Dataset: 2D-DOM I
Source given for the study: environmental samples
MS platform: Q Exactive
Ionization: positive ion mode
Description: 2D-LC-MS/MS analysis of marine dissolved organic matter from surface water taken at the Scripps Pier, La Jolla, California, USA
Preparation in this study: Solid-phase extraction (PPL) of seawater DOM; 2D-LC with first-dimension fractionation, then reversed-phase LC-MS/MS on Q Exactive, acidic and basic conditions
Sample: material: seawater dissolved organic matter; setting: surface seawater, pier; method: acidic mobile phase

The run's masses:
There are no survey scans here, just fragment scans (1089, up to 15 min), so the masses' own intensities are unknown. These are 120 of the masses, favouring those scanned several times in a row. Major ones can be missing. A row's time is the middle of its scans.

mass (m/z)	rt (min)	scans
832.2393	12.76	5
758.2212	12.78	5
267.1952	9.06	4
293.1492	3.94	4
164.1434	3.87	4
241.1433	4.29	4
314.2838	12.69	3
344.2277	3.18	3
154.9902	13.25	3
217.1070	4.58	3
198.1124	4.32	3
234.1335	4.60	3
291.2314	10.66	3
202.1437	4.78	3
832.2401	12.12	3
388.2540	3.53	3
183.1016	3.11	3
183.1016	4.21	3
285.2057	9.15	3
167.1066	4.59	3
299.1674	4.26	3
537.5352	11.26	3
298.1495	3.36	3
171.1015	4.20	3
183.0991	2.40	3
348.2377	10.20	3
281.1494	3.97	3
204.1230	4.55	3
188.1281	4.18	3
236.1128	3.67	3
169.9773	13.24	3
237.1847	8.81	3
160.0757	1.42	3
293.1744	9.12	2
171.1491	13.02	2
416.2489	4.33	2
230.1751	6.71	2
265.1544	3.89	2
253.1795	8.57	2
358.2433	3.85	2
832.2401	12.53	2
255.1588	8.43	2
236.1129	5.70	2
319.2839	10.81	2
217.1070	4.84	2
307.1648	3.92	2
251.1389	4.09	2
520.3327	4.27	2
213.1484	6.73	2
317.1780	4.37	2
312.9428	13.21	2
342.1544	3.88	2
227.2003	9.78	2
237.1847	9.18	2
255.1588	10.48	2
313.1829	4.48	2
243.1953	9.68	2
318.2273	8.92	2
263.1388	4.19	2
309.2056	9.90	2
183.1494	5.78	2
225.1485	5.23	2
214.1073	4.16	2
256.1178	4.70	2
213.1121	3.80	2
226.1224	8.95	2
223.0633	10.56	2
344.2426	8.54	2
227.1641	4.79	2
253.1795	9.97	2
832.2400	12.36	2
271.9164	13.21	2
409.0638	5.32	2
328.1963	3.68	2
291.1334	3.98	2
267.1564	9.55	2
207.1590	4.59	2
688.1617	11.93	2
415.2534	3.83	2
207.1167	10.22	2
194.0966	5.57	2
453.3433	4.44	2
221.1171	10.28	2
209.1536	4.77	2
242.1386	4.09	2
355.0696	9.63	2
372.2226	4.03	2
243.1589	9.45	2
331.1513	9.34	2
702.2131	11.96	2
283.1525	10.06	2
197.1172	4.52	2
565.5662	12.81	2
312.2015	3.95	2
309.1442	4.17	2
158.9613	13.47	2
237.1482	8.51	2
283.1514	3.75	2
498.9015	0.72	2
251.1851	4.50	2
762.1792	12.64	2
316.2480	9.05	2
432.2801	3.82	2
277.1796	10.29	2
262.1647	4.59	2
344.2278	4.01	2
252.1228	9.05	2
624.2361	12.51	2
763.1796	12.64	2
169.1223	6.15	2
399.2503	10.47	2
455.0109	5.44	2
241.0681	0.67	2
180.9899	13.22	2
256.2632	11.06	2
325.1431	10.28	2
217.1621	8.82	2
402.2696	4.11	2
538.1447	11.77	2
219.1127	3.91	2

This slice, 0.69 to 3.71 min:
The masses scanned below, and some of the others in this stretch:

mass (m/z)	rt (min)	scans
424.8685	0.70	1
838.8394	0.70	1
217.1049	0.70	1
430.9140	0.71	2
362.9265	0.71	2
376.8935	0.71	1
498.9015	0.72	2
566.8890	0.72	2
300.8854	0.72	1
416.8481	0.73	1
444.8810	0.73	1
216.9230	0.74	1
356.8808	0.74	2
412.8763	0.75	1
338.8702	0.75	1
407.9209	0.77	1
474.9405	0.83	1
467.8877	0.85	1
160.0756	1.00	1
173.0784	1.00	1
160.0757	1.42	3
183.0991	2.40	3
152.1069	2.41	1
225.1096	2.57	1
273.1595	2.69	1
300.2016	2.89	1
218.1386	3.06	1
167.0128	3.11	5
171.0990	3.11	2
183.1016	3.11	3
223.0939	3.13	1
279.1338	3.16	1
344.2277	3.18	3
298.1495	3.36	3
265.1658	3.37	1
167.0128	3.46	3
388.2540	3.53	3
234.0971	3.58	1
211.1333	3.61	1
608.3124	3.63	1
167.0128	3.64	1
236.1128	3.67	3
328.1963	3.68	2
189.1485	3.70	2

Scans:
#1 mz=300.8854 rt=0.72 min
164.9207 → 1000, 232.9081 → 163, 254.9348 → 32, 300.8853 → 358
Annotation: Reads as inorganic or metal-containing ion.

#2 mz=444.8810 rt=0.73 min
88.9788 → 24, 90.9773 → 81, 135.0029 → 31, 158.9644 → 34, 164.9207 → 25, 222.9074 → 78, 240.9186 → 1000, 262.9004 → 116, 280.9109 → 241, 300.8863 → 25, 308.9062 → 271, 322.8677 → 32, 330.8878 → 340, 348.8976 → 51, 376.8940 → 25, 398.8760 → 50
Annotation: Reads as inorganic or metal-containing ion.

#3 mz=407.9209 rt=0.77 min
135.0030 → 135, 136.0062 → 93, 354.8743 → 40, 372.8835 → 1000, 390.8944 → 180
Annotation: Losses from the precursor: NH3 to 390.8944, H2O + NH3 to 372.8835.

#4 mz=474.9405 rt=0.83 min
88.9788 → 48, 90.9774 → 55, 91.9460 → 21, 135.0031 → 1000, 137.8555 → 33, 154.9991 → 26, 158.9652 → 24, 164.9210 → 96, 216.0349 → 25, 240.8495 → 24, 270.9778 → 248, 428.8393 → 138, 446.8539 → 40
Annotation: Reads as inorganic or metal-containing ion.

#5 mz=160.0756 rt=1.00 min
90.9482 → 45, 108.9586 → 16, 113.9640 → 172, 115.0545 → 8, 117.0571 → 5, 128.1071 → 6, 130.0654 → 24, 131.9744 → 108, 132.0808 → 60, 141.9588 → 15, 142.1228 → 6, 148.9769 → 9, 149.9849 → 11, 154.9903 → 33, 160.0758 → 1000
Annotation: Ion formula probably C10H10NO+. The call may need more than this one scan.

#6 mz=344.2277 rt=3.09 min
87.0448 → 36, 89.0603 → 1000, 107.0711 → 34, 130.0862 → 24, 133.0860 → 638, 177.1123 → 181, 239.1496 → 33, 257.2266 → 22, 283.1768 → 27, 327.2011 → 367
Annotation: C14H30O8, seen as [M+NH4]+; assigned to heptaethylene glycol, OCCOCCOCCOCCOCCOCCOCCO. Class: Organooxygen compounds.
Ranked candidates for C14H30O8 [M+NH4]+:
  heptaethylene glycol, OCCOCCOCCOCCOCCOCCOCCO 0.96
  none of these 0.04
Peak assignments:
  89.0603 = C4H9O2+ from *CCOCCO
  133.0860 = C6H13O3+ from *CCOCCOCCO
  177.1123 = C8H17O4+ from *CCOCCOCCOCCO
  327.2011 = C14H31O8+ (NH3 lost)

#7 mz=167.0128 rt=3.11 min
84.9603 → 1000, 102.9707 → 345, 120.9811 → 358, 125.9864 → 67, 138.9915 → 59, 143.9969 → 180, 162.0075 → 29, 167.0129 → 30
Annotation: Reads as inorganic or metal-containing ion.

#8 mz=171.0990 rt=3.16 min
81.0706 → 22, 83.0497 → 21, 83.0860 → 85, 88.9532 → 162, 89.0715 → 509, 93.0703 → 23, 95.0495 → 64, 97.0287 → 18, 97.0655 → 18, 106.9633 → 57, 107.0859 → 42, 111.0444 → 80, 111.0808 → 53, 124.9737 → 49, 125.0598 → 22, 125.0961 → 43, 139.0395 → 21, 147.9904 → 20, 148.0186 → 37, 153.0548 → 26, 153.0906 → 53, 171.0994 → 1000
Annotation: Ion formula probably C7H16NaO3+. Another ion of the same compound would help confirm this.

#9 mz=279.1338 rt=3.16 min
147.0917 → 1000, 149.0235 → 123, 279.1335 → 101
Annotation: [M+H]+ of C14H18N2O4, probably alpha-ribazole, Cc1cc2ncn(C3OC(CO)C(O)C3O)c2cc1C. Class: Nucleoside and nucleotide analogues.
Ranked candidates for C14H18N2O4 [M+H]+:
  alpha-ribazole, Cc1cc2ncn(C3OC(CO)C(O)C3O)c2cc1C 0.79
  none of these 0.21
Peak assignments:
  147.0917 = C9H11N2+ from *n1cnc2cc(C)c(C)cc21
  149.0235 = C8H5O3+ (C6H14N2O lost)
  279.1335 = C14H19N2O4+ precursor

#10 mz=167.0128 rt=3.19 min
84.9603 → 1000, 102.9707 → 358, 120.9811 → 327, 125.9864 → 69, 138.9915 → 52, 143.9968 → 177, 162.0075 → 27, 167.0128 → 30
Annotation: Reads as inorganic or metal-containing ion.

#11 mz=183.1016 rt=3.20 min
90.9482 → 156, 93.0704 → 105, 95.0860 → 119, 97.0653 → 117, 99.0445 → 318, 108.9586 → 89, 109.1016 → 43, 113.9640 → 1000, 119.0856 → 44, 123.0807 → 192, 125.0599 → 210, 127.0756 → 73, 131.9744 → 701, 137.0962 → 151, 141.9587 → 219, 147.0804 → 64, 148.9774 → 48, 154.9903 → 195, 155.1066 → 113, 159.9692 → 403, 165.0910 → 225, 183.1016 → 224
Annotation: Ion formula probably C10H15O3+. Some main peaks are unassigned, so the spectrum may be mixed.

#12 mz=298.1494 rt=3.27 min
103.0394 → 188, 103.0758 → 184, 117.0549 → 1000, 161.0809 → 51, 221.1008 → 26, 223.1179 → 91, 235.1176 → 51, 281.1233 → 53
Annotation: [M+NH4]+ of C11H20O8; best candidate, uncertain: COC(=O)COCCOCCOCCOCC(=O)O. Class: Carboxylic acids and derivatives.
Ranked candidates for C11H20O8 [M+NH4]+:
  COC(=O)COCCOCCOCCOCC(=O)O 0.57
  none of these 0.43
Peak assignments:
  103.0394 = C4H7O3+ (C7H17NO5 lost)
  103.0758 = C5H11O2+ (C6H13NO6 lost)
  117.0549 = C5H9O3+ (C6H15NO5 lost)
  161.0809 = C7H13O4+ (C4H11NO4 lost)
  223.1179 = C9H19O6+ (C2H5NO2 lost)
  235.1176 = C10H19O6+ (CH5NO2 lost)
  281.1233 = C11H21O8+ (NH3 lost)

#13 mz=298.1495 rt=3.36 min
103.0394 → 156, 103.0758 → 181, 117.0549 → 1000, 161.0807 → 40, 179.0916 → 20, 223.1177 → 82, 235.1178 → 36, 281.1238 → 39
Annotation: [M+NH4]+ of C11H20O8; best candidate, uncertain: COC(=O)COCCOCCOCCOCC(=O)O. Class: Carboxylic acids and derivatives.
Ranked candidates for C11H20O8 [M+NH4]+:
  COC(=O)COCCOCCOCCOCC(=O)O 0.57
  none of these 0.43
Peak assignments:
  103.0394 = C4H7O3+ (C7H17NO5 lost)
  103.0758 = C5H11O2+ (C6H13NO6 lost)
  117.0549 = C5H9O3+ (C6H15NO5 lost)
  161.0807 = C7H13O4+ (C4H11NO4 lost)
  223.1177 = C9H19O6+ (C2H5NO2 lost)

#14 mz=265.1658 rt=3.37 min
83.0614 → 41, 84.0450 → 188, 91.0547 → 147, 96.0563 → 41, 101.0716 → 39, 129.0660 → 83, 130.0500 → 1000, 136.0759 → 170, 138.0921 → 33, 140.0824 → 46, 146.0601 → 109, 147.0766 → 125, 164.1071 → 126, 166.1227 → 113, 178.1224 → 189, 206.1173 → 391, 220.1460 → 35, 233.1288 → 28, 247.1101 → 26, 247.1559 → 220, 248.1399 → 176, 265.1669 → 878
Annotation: Ion formula probably C13H21N4O2+.
Ranked candidates for C13H20N4O2 [M+H]+:
  2-(benzylamino)-5-(diaminomethylideneamino)pentanoic acid, NC(N)=NCCCC(NCc1ccccc1)C(=O)O 0.14
  none of these 0.86
Peak assignments:
  83.0614 = C4H7N2+ (C9H14N2O2 lost)
  84.0450 = C4H6NO+ (C9H15N3O lost)
  91.0547 = C7H7+ (C6H14N4O2 lost)
  96.0563 = C4H6N3+ (C9H15NO2 lost)
  129.0660 = C5H9N2O2+ (C8H12N2 lost)
  136.0759 = C8H10NO+ (C5H11N3O lost)
  140.0824 = C6H10N3O+ (C7H11NO lost)
  146.0601 = C9H8NO+ (C4H13N3O lost)
  164.1071 = C10H14NO+ (C3H7N3O lost)
  166.1227 = C10H16NO+ (C3H5N3O lost)
  178.1224 = C11H16NO+ (C2H5N3O lost)
  206.1173 = C12H16NO2+ (CH5N3 lost)
  247.1559 = C13H19N4O+ (H2O lost)
  248.1399 = C13H18N3O2+ (NH3 lost)
  265.1669 = C13H21N4O2+ precursor

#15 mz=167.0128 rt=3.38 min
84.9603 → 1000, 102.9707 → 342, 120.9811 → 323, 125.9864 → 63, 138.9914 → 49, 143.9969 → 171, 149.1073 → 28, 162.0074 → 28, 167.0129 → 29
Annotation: Reads as inorganic or metal-containing ion.

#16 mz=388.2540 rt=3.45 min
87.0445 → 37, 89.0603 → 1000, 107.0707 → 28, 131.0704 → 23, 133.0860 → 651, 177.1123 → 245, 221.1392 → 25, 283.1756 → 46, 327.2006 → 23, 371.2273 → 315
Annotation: C16H34O9, seen as [M+NH4]+; assigned to Octaethylene glycol, OCCOCCOCCOCCOCCOCCOCCOCCO. Class: Organooxygen compounds.
Ranked candidates for C16H34O9 [M+NH4]+:
  Octaethylene glycol, OCCOCCOCCOCCOCCOCCOCCOCCO 0.91
  none of these 0.09
Peak assignments:
  89.0603 = C4H9O2+ from *CCOCCO
  133.0860 = C6H13O3+ from *CCOCCOCCO
  177.1123 = C8H17O4+ from *CCOCCOCCOCCO
  283.1756 = C12H27O7+ from *OCCOCCOCCOCCOCCOCCO
  371.2273 = C16H35O9+ (NH3 lost)

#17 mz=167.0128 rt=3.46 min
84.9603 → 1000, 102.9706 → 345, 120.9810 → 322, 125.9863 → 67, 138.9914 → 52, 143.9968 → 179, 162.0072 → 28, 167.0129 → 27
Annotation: Reads as inorganic or metal-containing ion.

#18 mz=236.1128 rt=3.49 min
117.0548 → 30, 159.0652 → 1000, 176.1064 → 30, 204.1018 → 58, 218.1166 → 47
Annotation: [M+NH4]+ of C9H14O6, probably triacetin, CC(=O)OCC(COC(C)=O)OC(C)=O.
Ranked candidates for C9H14O6 [M+NH4]+:
  triacetin, CC(=O)OCC(COC(C)=O)OC(C)=O 0.80
  1,1-diacetyloxypropan-2-yl acetate, CC(=O)OC(C)C(OC(C)=O)OC(C)=O 0.04
  none of these 0.16
Peak assignments:
  159.0652 = C7H11O4+ (C2H7NO2 lost)

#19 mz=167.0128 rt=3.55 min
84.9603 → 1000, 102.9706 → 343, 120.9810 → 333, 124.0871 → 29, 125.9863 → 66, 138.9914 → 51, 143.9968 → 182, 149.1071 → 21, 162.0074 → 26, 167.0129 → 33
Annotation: Reads as inorganic or metal-containing ion.

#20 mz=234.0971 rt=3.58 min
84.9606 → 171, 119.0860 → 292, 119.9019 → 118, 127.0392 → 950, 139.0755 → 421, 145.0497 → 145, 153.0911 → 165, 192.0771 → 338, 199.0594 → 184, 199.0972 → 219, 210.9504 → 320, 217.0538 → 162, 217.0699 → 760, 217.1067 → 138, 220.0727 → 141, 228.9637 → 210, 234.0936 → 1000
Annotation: Ion formula C9H16NO6+; adduct and structure open.

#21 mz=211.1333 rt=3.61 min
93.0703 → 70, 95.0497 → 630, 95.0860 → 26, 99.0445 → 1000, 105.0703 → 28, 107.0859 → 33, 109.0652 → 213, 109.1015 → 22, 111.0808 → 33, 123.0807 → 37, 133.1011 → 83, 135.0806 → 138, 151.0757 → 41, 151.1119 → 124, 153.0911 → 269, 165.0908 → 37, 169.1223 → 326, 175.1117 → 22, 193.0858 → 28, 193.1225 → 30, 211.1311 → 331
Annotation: Ion formula C12H19O3+; adduct and structure open.
Peak assignments:
  93.0703 = C7H9+ (C5H10O3 lost)
  95.0497 = C6H7O+ (C6H12O2 lost)
  99.0445 = C5H7O2+ (C7H12O lost)
  109.0652 = C7H9O+ (C5H10O2 lost)
  133.1011 = C10H13+ (C2H6O3 lost)
  135.0806 = C9H11O+ (C3H8O2 lost)
  151.0757 = C9H11O2+ (C3H8O lost)
  151.1119 = C10H15O+ (C2H4O2 lost)
  153.0911 = C9H13O2+ (C3H6O lost)
  169.1223 = C10H17O2+ (C2H2O lost)
  211.1311 = C12H19O3+ precursor

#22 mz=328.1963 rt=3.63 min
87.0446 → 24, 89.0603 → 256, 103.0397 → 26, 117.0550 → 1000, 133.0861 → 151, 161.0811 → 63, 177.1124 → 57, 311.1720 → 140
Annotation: [M+NH4]+ of C13H26O8, probably COC(=O)COCCOCCOCCOCCOCCO. Class: Carboxylic acids and derivatives.
Ranked candidates for C13H26O8 [M+NH4]+:
  COC(=O)COCCOCCOCCOCCOCCO 0.73
  none of these 0.27
Peak assignments:
  89.0603 = C4H9O2+ from *CCOCCO
  117.0550 = C5H9O3+
  133.0861 = C6H13O3+ from *CCOCCOCCO
  161.0811 = C7H13O4+
  177.1124 = C8H17O4+ from *CCOCCOCCOCCO

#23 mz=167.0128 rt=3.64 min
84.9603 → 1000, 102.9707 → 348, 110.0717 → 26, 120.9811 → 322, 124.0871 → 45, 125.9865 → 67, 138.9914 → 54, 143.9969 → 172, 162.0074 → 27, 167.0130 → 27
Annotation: Reads as inorganic or metal-containing ion.

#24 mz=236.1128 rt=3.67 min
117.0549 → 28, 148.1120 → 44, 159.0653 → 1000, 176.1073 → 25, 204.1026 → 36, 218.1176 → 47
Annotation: [M+NH4]+ of C9H14O6, probably triacetin, CC(=O)OCC(COC(C)=O)OC(C)=O.
Ranked candidates for C9H14O6 [M+NH4]+:
  triacetin, CC(=O)OCC(COC(C)=O)OC(C)=O 0.80
  1,1-diacetyloxypropan-2-yl acetate, CC(=O)OC(C)C(OC(C)=O)OC(C)=O 0.04
  none of these 0.16
Peak assignments:
  159.0653 = C7H11O4+ (C2H7NO2 lost)

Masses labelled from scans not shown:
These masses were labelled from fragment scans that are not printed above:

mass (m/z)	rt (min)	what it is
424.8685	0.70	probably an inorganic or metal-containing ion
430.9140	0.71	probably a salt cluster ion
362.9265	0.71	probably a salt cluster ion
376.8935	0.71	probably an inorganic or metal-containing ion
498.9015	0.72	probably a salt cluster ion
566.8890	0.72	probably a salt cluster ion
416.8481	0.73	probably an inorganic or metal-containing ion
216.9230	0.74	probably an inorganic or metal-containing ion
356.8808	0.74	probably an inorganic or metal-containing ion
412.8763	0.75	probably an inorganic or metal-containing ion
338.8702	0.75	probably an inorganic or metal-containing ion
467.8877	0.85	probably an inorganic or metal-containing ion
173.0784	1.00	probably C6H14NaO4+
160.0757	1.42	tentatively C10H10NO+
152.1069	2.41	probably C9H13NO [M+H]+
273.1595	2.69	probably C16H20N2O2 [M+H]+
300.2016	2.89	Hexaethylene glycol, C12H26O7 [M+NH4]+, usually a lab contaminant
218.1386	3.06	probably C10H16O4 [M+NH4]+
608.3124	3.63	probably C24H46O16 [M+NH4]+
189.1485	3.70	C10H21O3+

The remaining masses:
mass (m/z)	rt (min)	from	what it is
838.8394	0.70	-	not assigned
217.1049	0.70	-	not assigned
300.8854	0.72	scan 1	probably an inorganic or metal-containing ion
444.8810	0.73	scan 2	probably an inorganic or metal-containing ion
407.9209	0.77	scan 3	not assigned
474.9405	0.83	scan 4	probably an inorganic or metal-containing ion
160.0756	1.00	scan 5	tentatively C10H10NO+
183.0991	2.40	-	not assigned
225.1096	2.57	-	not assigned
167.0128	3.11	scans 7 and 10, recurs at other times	probably an inorganic or metal-containing ion (perhaps background, or a peak's tail)
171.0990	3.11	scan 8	tentatively C7H16NaO3+
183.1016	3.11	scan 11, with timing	probably [M+H-H2O]+ of the molecule that gives 218.1386 (C10H16O4)
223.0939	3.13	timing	probably [M+Na]+ of the molecule that gives 218.1386 (C10H16O4)
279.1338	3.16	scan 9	likely alpha-ribazole, C14H18N2O4 [M+H]+
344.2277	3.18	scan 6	heptaethylene glycol, C14H30O8 [M+NH4]+, usually a lab contaminant
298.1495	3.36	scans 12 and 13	tentatively COC(=O)COCCOCCOCCOCC(=O)O, C11H20O8 [M+NH4]+, usually a lab contaminant
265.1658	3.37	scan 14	tentatively C13H21N4O2+
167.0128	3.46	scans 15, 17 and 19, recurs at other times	probably an inorganic or metal-containing ion (perhaps background, or a peak's tail)
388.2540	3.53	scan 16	Octaethylene glycol, C16H34O9 [M+NH4]+, usually a lab contaminant
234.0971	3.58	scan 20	probably C9H16NO6+
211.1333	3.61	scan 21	C12H19O3+
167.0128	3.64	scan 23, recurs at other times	probably an inorganic or metal-containing ion (perhaps background, or a peak's tail)
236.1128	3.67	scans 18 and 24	likely triacetin, C9H14O6 [M+NH4]+
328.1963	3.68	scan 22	likely COC(=O)COCCOCCOCCOCCOCCO, C13H26O8 [M+NH4]+, usually a lab contaminant

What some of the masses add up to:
- At 3.06 min, 3 masses probably come from one molecule, C10H16O4: 218.1386 [M+NH4]+, 223.0939 [M+Na]+ and 183.1016 [M+H-H2O]+.